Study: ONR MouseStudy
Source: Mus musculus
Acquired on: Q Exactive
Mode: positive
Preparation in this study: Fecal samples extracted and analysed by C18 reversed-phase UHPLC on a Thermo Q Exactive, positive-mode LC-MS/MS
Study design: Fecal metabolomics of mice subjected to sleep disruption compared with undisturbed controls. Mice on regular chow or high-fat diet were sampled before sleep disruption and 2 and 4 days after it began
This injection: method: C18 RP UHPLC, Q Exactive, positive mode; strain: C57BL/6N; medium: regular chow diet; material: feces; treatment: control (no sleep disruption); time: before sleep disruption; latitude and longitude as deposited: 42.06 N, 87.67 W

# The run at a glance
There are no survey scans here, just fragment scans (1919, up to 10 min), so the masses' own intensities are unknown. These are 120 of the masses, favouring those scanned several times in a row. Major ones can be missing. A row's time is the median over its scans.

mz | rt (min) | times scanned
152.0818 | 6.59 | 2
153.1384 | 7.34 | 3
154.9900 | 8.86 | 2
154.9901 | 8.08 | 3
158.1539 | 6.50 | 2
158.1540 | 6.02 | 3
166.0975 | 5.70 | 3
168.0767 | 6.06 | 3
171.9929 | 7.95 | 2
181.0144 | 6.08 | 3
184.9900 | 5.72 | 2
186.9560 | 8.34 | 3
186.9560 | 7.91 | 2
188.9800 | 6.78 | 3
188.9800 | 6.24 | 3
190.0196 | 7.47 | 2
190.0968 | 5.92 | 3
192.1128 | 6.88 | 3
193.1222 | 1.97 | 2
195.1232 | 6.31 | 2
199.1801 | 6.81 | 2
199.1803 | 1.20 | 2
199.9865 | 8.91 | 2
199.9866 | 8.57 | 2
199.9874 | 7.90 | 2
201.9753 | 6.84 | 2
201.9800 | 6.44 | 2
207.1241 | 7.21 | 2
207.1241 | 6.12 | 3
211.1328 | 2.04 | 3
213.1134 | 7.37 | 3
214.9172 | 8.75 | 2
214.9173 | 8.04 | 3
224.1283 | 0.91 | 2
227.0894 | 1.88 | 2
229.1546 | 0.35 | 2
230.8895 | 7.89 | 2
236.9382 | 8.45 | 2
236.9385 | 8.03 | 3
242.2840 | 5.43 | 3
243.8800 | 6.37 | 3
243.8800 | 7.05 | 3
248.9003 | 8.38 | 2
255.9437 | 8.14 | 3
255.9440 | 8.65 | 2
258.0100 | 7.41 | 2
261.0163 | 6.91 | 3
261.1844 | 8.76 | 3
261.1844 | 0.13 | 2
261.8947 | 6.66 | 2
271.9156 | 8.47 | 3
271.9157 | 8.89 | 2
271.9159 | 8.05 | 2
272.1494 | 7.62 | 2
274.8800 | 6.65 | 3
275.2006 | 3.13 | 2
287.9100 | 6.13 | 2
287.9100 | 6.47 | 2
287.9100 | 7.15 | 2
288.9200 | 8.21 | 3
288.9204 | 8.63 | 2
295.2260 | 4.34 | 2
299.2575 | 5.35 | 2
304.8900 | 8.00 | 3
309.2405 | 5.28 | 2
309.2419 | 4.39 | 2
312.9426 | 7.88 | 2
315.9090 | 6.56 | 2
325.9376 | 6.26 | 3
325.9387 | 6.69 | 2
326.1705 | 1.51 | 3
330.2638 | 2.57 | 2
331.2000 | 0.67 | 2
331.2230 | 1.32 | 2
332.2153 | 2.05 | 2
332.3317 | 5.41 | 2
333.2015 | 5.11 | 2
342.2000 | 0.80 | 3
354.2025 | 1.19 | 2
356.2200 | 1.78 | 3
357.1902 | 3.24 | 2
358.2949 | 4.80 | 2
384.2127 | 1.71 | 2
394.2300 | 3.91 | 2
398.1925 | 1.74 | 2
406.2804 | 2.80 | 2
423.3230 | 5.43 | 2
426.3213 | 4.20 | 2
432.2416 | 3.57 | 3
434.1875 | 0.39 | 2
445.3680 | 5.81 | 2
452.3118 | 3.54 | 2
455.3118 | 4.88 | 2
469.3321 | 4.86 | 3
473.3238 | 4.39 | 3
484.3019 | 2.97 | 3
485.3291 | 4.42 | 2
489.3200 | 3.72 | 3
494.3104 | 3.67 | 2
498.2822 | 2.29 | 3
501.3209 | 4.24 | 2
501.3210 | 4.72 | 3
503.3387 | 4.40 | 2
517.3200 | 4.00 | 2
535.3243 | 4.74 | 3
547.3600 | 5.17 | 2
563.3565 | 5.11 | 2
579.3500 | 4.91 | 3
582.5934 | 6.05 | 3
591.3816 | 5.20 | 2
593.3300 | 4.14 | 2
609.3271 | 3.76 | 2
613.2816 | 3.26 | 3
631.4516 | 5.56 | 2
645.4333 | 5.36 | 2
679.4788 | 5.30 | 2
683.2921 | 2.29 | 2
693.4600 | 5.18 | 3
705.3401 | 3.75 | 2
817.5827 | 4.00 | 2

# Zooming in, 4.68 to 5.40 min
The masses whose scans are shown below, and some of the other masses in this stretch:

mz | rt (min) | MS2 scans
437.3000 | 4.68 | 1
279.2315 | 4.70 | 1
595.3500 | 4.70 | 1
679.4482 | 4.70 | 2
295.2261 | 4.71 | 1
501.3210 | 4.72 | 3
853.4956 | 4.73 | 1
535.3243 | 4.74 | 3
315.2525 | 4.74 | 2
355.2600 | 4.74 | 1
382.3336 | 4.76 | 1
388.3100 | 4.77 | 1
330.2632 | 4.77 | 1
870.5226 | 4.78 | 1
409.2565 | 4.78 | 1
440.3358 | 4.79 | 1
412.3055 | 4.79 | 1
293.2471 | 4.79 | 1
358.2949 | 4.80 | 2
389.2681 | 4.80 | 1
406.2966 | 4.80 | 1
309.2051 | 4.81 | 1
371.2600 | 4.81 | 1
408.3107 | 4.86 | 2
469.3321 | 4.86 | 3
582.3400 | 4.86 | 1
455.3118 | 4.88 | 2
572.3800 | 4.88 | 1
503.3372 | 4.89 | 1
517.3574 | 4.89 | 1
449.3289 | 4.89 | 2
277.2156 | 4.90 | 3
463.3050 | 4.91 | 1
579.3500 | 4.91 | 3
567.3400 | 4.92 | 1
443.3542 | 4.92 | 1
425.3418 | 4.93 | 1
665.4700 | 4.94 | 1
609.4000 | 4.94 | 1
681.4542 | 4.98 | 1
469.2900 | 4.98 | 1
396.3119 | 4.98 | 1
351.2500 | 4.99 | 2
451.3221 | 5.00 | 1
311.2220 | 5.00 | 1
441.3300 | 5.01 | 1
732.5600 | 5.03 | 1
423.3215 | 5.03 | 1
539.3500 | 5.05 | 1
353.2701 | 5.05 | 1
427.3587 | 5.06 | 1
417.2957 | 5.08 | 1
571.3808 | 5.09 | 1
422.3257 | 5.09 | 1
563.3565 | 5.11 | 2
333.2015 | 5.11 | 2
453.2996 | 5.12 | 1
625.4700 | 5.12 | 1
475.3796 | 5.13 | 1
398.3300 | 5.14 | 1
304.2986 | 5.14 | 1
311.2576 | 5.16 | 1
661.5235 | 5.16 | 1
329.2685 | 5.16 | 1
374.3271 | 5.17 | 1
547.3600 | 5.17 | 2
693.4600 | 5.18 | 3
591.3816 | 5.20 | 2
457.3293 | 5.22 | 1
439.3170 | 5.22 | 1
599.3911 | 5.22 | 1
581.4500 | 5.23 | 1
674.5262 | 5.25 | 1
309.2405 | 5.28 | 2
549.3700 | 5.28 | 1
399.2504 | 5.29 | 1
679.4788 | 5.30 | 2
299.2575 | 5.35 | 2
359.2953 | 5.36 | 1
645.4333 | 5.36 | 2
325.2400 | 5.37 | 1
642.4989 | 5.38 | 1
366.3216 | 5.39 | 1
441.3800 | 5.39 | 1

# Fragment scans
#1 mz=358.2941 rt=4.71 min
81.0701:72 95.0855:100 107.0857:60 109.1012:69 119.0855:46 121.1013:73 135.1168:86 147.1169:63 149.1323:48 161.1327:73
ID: The ion is C20H40NO4+. Likely class: Fatty Acyls. This scan alone may not settle the call.
Peak assignments: 81.0701 C6H9+ | 95.0855 C7H11+ | 107.0857 C8H11+ | 109.1012 C8H13+ | 119.0855 C9H11+ | 135.1168 C10H15+ | 147.1169 C11H15+ | 149.1323 C11H17+ | 161.1327 C12H17+

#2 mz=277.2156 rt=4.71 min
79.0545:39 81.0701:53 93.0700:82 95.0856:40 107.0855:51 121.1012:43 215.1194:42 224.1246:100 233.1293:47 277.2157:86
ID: The ion is C18H29O2+.
Peak assignments: 79.0545 C6H7+ | 81.0701 C6H9+ | 93.0700 C7H9+ | 95.0856 C7H11+ | 107.0855 C8H11+ | 277.2157 precursor

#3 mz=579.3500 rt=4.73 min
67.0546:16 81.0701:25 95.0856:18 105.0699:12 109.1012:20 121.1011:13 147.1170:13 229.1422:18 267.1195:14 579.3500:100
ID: Low-mass fragments fit 147.1170 C11H15+, 109.1012 C8H13+, 105.0699 C8H9+, 95.0856 C7H11+, 81.0701 C6H9+, 67.0546 C5H7+.

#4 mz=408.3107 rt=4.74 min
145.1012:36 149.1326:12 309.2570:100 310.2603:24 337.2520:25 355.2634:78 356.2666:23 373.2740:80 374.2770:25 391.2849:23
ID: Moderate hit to 12-Ketolithocholic acid, CC(CCC(=O)O)C1CCC2C3CCC4CC(O)CCC4(C)C3CC(=O)C12C; C24H38O4 as [M+NH4]+. The formula is firmer than the structure. (Lipids and lipid-like molecules / Steroids and steroid derivatives).
Peak assignments: 145.1012 C11H13+ | 149.1326 C11H17+ | 309.2570 C23H33+ | 337.2520 C24H33O+ | 355.2634 C24H35O2+ (2 H2O + NH3 lost) | 373.2740 C24H37O3+ (H2O + NH3 lost) | 391.2849 C24H39O4+ (NH3 lost)

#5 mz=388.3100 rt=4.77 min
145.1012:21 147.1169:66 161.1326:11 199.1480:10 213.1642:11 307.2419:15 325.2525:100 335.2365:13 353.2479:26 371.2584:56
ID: Low-mass fragments fit 161.1326 C12H17+, 147.1169 C11H15+, 145.1012 C11H13+.

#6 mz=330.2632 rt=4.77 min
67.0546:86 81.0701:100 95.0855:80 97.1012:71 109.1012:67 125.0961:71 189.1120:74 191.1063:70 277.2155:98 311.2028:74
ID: Ion C18H36NO4+, likely [M+NH4]+ of C18H32O4; structure open.
Peak assignments: 67.0546 C5H7+ | 81.0701 C6H9+ | 95.0855 C7H11+ | 97.1012 C7H13+ | 109.1012 C8H13+ | 125.0961 C8H13O+ | 189.1120 C9H17O4+ | 277.2155 C18H29O2+ (2 H2O + NH3 lost)

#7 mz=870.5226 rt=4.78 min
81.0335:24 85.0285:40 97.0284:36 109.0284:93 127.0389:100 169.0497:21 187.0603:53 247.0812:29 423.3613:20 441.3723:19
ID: Ion C45H76NO15+, likely [M+NH4]+ of C45H72O15; structure open. Likely class: Prenol lipids.
Peak assignments: 81.0335 C5H5O+ | 85.0285 C4H5O2+ | 97.0284 C5H5O2+ | 109.0284 C6H5O2+ | 127.0389 C6H7O3+ | 169.0497 C8H9O4+ | 187.0603 C8H11O5+ | 247.0812 C10H15O7+ | 423.3613 C30H47O+ | 441.3723 C30H49O2+

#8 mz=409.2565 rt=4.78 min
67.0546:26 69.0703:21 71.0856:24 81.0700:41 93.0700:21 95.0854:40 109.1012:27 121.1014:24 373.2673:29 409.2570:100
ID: Low-mass fragments fit 109.1012 C8H13+, 95.0854 C7H11+, 93.0700 C7H9+, 81.0700 C6H9+, 71.0856 C5H11+, 69.0703 C5H9+, 67.0546 C5H7+.

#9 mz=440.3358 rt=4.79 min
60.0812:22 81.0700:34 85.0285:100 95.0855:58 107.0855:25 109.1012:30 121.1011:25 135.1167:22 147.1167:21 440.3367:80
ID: CAR 18:2;O, C25H45NO5, [M+H]+; acylcarnitine by its class-specific fragments.
Peak assignments: 60.0812 C3H10N+ | 81.0700 C6H9+ | 85.0285 C4H5O2+ | 95.0855 C7H11+ | 107.0855 C8H11+ | 109.1012 C8H13+ | 135.1167 C10H15+ | 147.1167 C11H15+ | 440.3367 precursor

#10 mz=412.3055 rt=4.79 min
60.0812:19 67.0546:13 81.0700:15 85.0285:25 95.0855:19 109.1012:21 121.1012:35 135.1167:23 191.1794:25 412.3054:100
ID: CAR 16:2;O, C23H41NO5, [M+H]+; acylcarnitine by its class-specific fragments. The places of the oxygens and of any double bond are not determined.
Peak assignments: 60.0812 C3H10N+ | 67.0546 C5H7+ | 81.0700 C6H9+ | 85.0285 C4H5O2+ | 95.0855 C7H11+ | 109.1012 C8H13+ | 135.1167 C10H15+ | 191.1794 C14H23+ | 412.3054 precursor

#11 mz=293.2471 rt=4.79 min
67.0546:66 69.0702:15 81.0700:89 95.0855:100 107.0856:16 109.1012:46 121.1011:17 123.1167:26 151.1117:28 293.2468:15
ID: A weak lead: FA 18:3 methyl ester, C19H32O2, [M+H]+.
Peak assignments: 67.0546 C5H7+ | 69.0702 C5H9+ | 81.0700 C6H9+ | 95.0855 C7H11+ | 107.0856 C8H11+ | 109.1012 C8H13+ | 123.1167 C9H15+ | 151.1117 C10H15O+ | 293.2468 precursor

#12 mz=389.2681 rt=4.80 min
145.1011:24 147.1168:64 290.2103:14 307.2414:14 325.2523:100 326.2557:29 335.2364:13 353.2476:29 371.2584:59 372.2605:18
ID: The ion is C24H37O4+. Likely class: Steroids and steroid derivatives.
Peak assignments: 145.1011 C11H13+ | 147.1168 C11H15+ | 307.2414 C23H31+ | 325.2523 C23H33O+ (CH2O2 + H2O lost) | 335.2364 C24H31O+ (3 H2O lost) | 353.2476 C24H33O2+ (2 H2O lost) | 371.2584 C24H35O3+ (H2O lost)

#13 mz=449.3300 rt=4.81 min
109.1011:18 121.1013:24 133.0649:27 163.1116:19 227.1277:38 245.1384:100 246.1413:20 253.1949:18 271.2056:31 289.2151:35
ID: Low-mass fragments fit 109.1011 C8H13+.

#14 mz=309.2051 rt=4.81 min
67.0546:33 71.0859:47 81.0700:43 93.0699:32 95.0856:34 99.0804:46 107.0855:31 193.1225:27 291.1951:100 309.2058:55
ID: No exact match. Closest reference: FA 18:2;O3 ([M+H-2H2O]+ 293.2111), shifted by +15.9949 (+O). Ion formula C18H29O4+. Suggests an extra oxygen (hydroxylated or oxidized form). The link is tentative.
Peak assignments: 67.0546 C5H7+ | 81.0700 C6H9+ | 93.0699 C7H9+ | 95.0856 C7H11+ | 99.0804 C6H11O+ | 107.0855 C8H11+ | 291.1951 C18H27O3+ (H2O lost) | 309.2058 precursor

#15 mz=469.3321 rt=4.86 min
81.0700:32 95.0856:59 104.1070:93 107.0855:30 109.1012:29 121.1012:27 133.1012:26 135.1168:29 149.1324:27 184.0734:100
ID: Low-mass fragments fit 149.1324 C11H17+, 135.1168 C10H15+, 109.1012 C8H13+, 107.0855 C8H11+, 104.1070 C5H14NO+, 95.0856 C7H11+, 81.0700 C6H9+. Candidate ion formulas, none certain: C22H49N2O6S+, score 0.08.

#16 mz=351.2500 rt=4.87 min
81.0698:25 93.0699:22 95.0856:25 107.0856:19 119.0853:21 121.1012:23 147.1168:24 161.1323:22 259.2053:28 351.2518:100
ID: Best ion formula, uncertain: C21H35O4+. This scan alone may not settle the call.
Peak assignments: 81.0698 C6H9+ | 93.0699 C7H9+ | 95.0856 C7H11+ | 107.0856 C8H11+ | 119.0853 C9H11+ | 147.1168 C11H15+ | 161.1323 C12H17+ | 259.2053 C18H27O+ (C3H8O3 lost) | 351.2518 precursor
Possible structures for C21H34O4 [M+H]+ (probability): Tetrahydrodeoxycortisol, CC12CCC(O)CC1CCC1C2CCC2(C)C1CCC2(O)C(=O)CO: 0.11 | something else: 0.89

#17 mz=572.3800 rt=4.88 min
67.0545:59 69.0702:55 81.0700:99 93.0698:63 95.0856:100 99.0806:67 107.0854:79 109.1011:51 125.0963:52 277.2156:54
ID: Best ion formula, uncertain: C30H54NO9+.
Peak assignments: 67.0545 C5H7+ | 69.0702 C5H9+ | 81.0700 C6H9+ | 93.0698 C7H9+ | 95.0856 C7H11+ | 99.0806 C6H11O+ | 107.0854 C8H11+ | 109.1011 C8H13+ | 125.0963 C8H13O+ | 277.2156 C18H29O2+

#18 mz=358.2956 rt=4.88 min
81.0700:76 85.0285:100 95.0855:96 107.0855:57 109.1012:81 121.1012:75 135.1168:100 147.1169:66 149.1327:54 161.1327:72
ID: The ion is C20H40NO4+. This scan alone may not settle the call.
Peak assignments: 81.0700 C6H9+ | 85.0285 C4H5O2+ | 95.0855 C7H11+ | 107.0855 C8H11+ | 109.1012 C8H13+ | 135.1168 C10H15+ | 147.1169 C11H15+ | 149.1327 C11H17+ | 161.1327 C12H17+

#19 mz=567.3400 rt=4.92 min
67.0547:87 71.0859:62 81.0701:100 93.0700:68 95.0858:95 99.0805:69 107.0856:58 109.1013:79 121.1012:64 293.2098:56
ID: Low-mass fragments fit 109.1013 C8H13+, 107.0856 C8H11+, 95.0858 C7H11+, 93.0700 C7H9+, 81.0701 C6H9+, 71.0859 C5H11+, 67.0547 C5H7+.

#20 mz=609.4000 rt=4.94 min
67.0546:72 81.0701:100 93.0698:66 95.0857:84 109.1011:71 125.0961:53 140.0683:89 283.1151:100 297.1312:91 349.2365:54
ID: Low-mass fragments fit 109.1011 C8H13+, 95.0857 C7H11+, 93.0698 C7H9+, 81.0701 C6H9+, 67.0546 C5H7+.

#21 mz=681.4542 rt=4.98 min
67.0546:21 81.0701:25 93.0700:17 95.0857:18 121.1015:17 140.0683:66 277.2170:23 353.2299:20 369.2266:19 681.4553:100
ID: Low-mass fragments fit 95.0857 C7H11+, 93.0700 C7H9+, 81.0701 C6H9+, 67.0546 C5H7+.

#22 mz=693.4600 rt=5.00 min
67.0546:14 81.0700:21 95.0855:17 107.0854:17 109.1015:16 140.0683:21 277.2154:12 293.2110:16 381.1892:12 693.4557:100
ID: Low-mass fragments fit 109.1015 C8H13+, 107.0854 C8H11+, 95.0855 C7H11+, 81.0700 C6H9+, 67.0546 C5H7+.

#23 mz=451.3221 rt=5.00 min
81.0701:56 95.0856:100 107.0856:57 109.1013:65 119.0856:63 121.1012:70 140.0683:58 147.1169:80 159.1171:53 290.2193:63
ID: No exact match. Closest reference: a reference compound, CC(=CCCC(C)C1CCC2(C)C3=CCC4C(C)(C)C(=O)CCC4(C)C3CCC12C)C(=O)O ([M+H]+ 455.3520), shifted by -4.0313 (-H4). Ion C30H43O3+, neutral C30H42O3. The formula is firmer than the structure.
Peak assignments: 81.0701 C6H9+ | 95.0856 C7H11+ | 107.0856 C8H11+ | 109.1013 C8H13+ | 119.0856 C9H11+ | 147.1169 C11H15+ | 159.1171 C12H15+

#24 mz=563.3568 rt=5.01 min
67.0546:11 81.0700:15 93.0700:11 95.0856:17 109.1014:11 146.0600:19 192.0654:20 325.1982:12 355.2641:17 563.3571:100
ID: Low-mass fragments fit 109.1014 C8H13+, 95.0856 C7H11+, 93.0700 C7H9+, 81.0700 C6H9+, 67.0546 C5H7+.

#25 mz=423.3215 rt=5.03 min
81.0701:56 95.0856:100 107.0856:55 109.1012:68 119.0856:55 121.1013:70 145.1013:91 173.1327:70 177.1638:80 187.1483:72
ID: The ion is C29H43O2+.
Peak assignments: 81.0701 C6H9+ | 95.0856 C7H11+ | 107.0856 C8H11+ | 109.1012 C8H13+ | 119.0856 C9H11+ | 145.1013 C11H13+ | 173.1327 C13H17+ | 177.1638 C13H21+ | 187.1483 C14H19+

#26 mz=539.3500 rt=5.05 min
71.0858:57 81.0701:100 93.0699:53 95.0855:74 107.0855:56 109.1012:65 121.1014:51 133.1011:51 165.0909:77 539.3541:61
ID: Low-mass fragments fit 109.1012 C8H13+, 107.0855 C8H11+, 95.0855 C7H11+, 93.0699 C7H9+, 81.0701 C6H9+, 71.0858 C5H11+.

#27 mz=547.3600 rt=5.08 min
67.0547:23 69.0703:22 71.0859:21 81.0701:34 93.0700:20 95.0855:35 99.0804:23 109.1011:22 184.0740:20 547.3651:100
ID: Candidate ion formulas, none certain: C32H51O7+, score 0.54; C27H51N2O9+, score 0.19; C30H52NaO7+, score 0.12. Under C32H51O7+: assigned product ions: 109.1011 C8H13+, 99.0804 C6H11O+, 95.0855 C7H11+, 93.0700 C7H9+, 81.0701 C6H9+, 71.0859 C5H11+, 69.0703 C5H9+, 67.0547 C5H7+.

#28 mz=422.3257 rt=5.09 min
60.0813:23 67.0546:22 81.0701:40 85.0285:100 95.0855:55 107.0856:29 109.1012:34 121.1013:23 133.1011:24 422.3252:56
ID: The ion is C25H44NO4+. Likely class: Fatty Acyls.
Peak assignments: 60.0813 C3H10N+ | 67.0546 C5H7+ | 81.0701 C6H9+ | 85.0285 C4H5O2+ | 95.0855 C7H11+ | 107.0856 C8H11+ | 109.1012 C8H13+ | 422.3252 precursor

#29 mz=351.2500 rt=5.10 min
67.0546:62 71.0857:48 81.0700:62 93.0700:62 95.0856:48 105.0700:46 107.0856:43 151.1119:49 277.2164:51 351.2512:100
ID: Best ion formula, uncertain: C19H36NaO4+. This ion alone may not settle the call.
Peak assignments: 67.0546 C5H7+ | 71.0857 C5H11+ | 81.0700 C6H9+ | 93.0700 C7H9+ | 95.0856 C7H11+ | 105.0700 C8H9+ | 107.0856 C8H11+ | 151.1119 C10H15O+ | 277.2164 C18H29O2+ | 351.2512 precursor

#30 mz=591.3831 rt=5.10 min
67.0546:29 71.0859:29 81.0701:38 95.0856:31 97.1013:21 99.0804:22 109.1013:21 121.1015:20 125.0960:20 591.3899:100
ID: Low-mass fragments fit 109.1013 C8H13+, 97.1013 C7H13+, 95.0856 C7H11+, 81.0701 C6H9+, 71.0859 C5H11+, 67.0546 C5H7+. Candidate ion formulas, none certain: C41H51O3+, score 0.15.

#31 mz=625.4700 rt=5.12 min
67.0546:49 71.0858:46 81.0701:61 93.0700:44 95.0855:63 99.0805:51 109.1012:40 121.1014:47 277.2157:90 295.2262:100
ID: The ion is C36H65O8+.
Peak assignments: 67.0546 C5H7+ | 71.0858 C5H11+ | 81.0701 C6H9+ | 93.0700 C7H9+ | 95.0855 C7H11+ | 99.0805 C6H11O+ | 109.1012 C8H13+ | 277.2157 C18H29O2+ | 295.2262 C18H31O3+

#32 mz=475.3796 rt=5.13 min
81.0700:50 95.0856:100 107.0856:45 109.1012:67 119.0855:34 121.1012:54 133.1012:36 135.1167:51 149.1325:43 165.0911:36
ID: The ion is C30H51O4+. Likely class: Prenol lipids.
Peak assignments: 81.0700 C6H9+ | 95.0856 C7H11+ | 107.0856 C8H11+ | 109.1012 C8H13+ | 119.0855 C9H11+ | 135.1167 C10H15+ | 149.1325 C11H17+ | 165.0911 C10H13O2+

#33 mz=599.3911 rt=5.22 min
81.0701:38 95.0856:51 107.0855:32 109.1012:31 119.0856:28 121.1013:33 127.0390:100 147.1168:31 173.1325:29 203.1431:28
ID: Ion C36H55O7+, likely [M+H]+ of C36H54O7; structure open.
Peak assignments: 81.0701 C6H9+ | 95.0856 C7H11+ | 107.0855 C8H11+ | 109.1012 C8H13+ | 119.0856 C9H11+ | 127.0390 C6H7O3+ | 147.1168 C11H15+ | 173.1325 C13H17+ | 203.1431 C14H19O+

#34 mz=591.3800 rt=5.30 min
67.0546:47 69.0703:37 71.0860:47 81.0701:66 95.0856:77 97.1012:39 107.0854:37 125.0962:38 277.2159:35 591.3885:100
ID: Low-mass fragments fit 107.0854 C8H11+, 97.1012 C7H13+, 95.0856 C7H11+, 81.0701 C6H9+, 71.0860 C5H11+, 69.0703 C5H9+, 67.0546 C5H7+.

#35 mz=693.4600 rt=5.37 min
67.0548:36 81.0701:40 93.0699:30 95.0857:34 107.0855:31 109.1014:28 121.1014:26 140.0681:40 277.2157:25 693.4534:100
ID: Ion C35H66NO12+, likely [M+NH4]+ of C35H62O12; structure open. What was isolated is the M+1 isotope of that ion.

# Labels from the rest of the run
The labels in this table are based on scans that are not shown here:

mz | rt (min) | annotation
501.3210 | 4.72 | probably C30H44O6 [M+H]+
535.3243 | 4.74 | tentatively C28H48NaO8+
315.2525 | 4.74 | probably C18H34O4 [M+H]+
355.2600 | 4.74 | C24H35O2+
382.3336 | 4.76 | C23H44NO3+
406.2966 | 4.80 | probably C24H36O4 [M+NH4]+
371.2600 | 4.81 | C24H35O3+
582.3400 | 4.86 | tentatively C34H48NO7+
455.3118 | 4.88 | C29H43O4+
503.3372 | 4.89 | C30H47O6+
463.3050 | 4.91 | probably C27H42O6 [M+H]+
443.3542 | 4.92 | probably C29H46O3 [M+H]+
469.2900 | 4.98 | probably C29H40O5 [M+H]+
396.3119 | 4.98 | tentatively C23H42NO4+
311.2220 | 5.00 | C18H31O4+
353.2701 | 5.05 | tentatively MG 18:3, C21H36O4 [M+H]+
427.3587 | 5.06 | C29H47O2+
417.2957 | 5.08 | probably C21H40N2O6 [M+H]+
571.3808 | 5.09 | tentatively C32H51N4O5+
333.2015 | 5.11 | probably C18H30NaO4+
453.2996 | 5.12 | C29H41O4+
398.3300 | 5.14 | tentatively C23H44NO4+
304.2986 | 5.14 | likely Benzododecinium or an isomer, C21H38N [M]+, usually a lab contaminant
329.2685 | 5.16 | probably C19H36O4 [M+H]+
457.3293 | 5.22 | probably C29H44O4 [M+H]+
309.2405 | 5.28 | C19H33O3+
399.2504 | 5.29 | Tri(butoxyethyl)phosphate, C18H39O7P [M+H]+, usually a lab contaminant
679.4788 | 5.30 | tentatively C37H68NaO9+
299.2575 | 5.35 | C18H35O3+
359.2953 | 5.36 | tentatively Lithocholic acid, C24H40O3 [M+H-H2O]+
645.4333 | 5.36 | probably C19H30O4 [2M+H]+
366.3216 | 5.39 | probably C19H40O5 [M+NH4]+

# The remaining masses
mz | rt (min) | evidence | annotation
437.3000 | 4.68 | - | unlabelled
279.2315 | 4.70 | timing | probably [M+H-2H2O]+ of the molecule that gives 315.2525 (C18H34O4)
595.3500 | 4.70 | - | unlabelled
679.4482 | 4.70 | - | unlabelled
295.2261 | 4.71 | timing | probably [M+H-H2O]+ of the molecule that gives 330.2632 (C18H32O4)
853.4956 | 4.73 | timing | probably [M+H]+ of the molecule that gives 870.5226 (C45H72O15)
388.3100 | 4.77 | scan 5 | unlabelled
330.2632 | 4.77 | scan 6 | probably C18H32O4 [M+NH4]+
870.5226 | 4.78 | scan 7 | probably C45H72O15 [M+NH4]+
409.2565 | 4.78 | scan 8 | unlabelled
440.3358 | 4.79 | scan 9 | CAR 18:2;O, C25H45NO5 [M+H]+
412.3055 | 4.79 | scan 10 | CAR 16:2;O, C23H41NO5 [M+H]+
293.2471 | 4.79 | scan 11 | tentatively FA 18:3 methyl ester, C19H32O2 [M+H]+
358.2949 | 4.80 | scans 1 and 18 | probably C20H40NO4+
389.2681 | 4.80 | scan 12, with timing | probably [M+H]+ of the molecule that gives 406.2966 (C24H36O4)
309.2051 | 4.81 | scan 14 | C18H29O4+
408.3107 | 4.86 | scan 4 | tentatively 12-Ketolithocholic acid or an isomer, C24H38O4 [M+NH4]+
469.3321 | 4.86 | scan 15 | unlabelled
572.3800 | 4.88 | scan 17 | tentatively C30H54NO9+
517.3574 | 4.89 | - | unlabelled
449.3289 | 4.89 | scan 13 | unlabelled
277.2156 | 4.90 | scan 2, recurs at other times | C18H29O2+ (perhaps background, or a peak's tail)
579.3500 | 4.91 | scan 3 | unlabelled
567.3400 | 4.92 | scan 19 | unlabelled
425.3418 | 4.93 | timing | probably [M+H-H2O]+ of the molecule that gives 443.3542 (C29H46O3)
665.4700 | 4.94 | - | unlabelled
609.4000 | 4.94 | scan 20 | unlabelled
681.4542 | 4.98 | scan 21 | unlabelled
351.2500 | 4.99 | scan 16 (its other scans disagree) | tentatively C21H35O4+
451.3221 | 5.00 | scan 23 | probably C30H42O3 [M+H]+
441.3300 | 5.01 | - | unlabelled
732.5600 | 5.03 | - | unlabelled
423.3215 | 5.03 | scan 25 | C29H43O2+
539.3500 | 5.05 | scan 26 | unlabelled
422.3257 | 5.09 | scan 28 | C25H44NO4+
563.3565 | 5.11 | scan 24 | unlabelled
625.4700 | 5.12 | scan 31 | C36H65O8+
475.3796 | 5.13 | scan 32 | C30H51O4+
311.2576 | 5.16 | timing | probably [M+H-H2O]+ of the molecule that gives 329.2685 (C19H36O4)
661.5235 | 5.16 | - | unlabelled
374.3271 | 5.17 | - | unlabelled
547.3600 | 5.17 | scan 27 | unlabelled
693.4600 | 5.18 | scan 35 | perhaps an isotope peak of C35H66NO12+
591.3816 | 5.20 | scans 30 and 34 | unlabelled
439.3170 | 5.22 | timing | probably [M+H-H2O]+ of the molecule that gives 457.3293 (C29H44O4)
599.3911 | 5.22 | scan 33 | probably C36H54O7 [M+H]+
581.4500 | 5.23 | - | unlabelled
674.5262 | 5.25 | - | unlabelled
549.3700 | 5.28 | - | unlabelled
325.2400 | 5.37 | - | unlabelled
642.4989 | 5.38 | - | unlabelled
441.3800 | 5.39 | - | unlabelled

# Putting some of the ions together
- At 4.74 min, 2 masses probably come from one molecule, C18H34O4: 315.2525 [M+H]+ and 279.2315 [M+H-2H2O]+.
- At 4.77 min, 2 masses probably come from one molecule, C18H32O4: 330.2632 [M+NH4]+ and 295.2261 [M+H-H2O]+.
- At 4.78 min, 2 masses probably come from one molecule, C45H72O15: 870.5226 [M+NH4]+ and 853.4956 [M+H]+.
- At 4.80 min, 2 masses probably come from one molecule, C24H36O4: 406.2966 [M+NH4]+ and 389.2681 [M+H]+.
- At 4.92 min, 2 masses probably come from one molecule, C29H46O3: 443.3542 [M+H]+ and 425.3418 [M+H-H2O]+.
- At 5.16 min, 2 masses probably come from one molecule, C19H36O4: 329.2685 [M+H]+ and 311.2576 [M+H-H2O]+.
- At 5.22 min, 2 masses probably come from one molecule, C29H44O4: 457.3293 [M+H]+ and 439.3170 [M+H-H2O]+.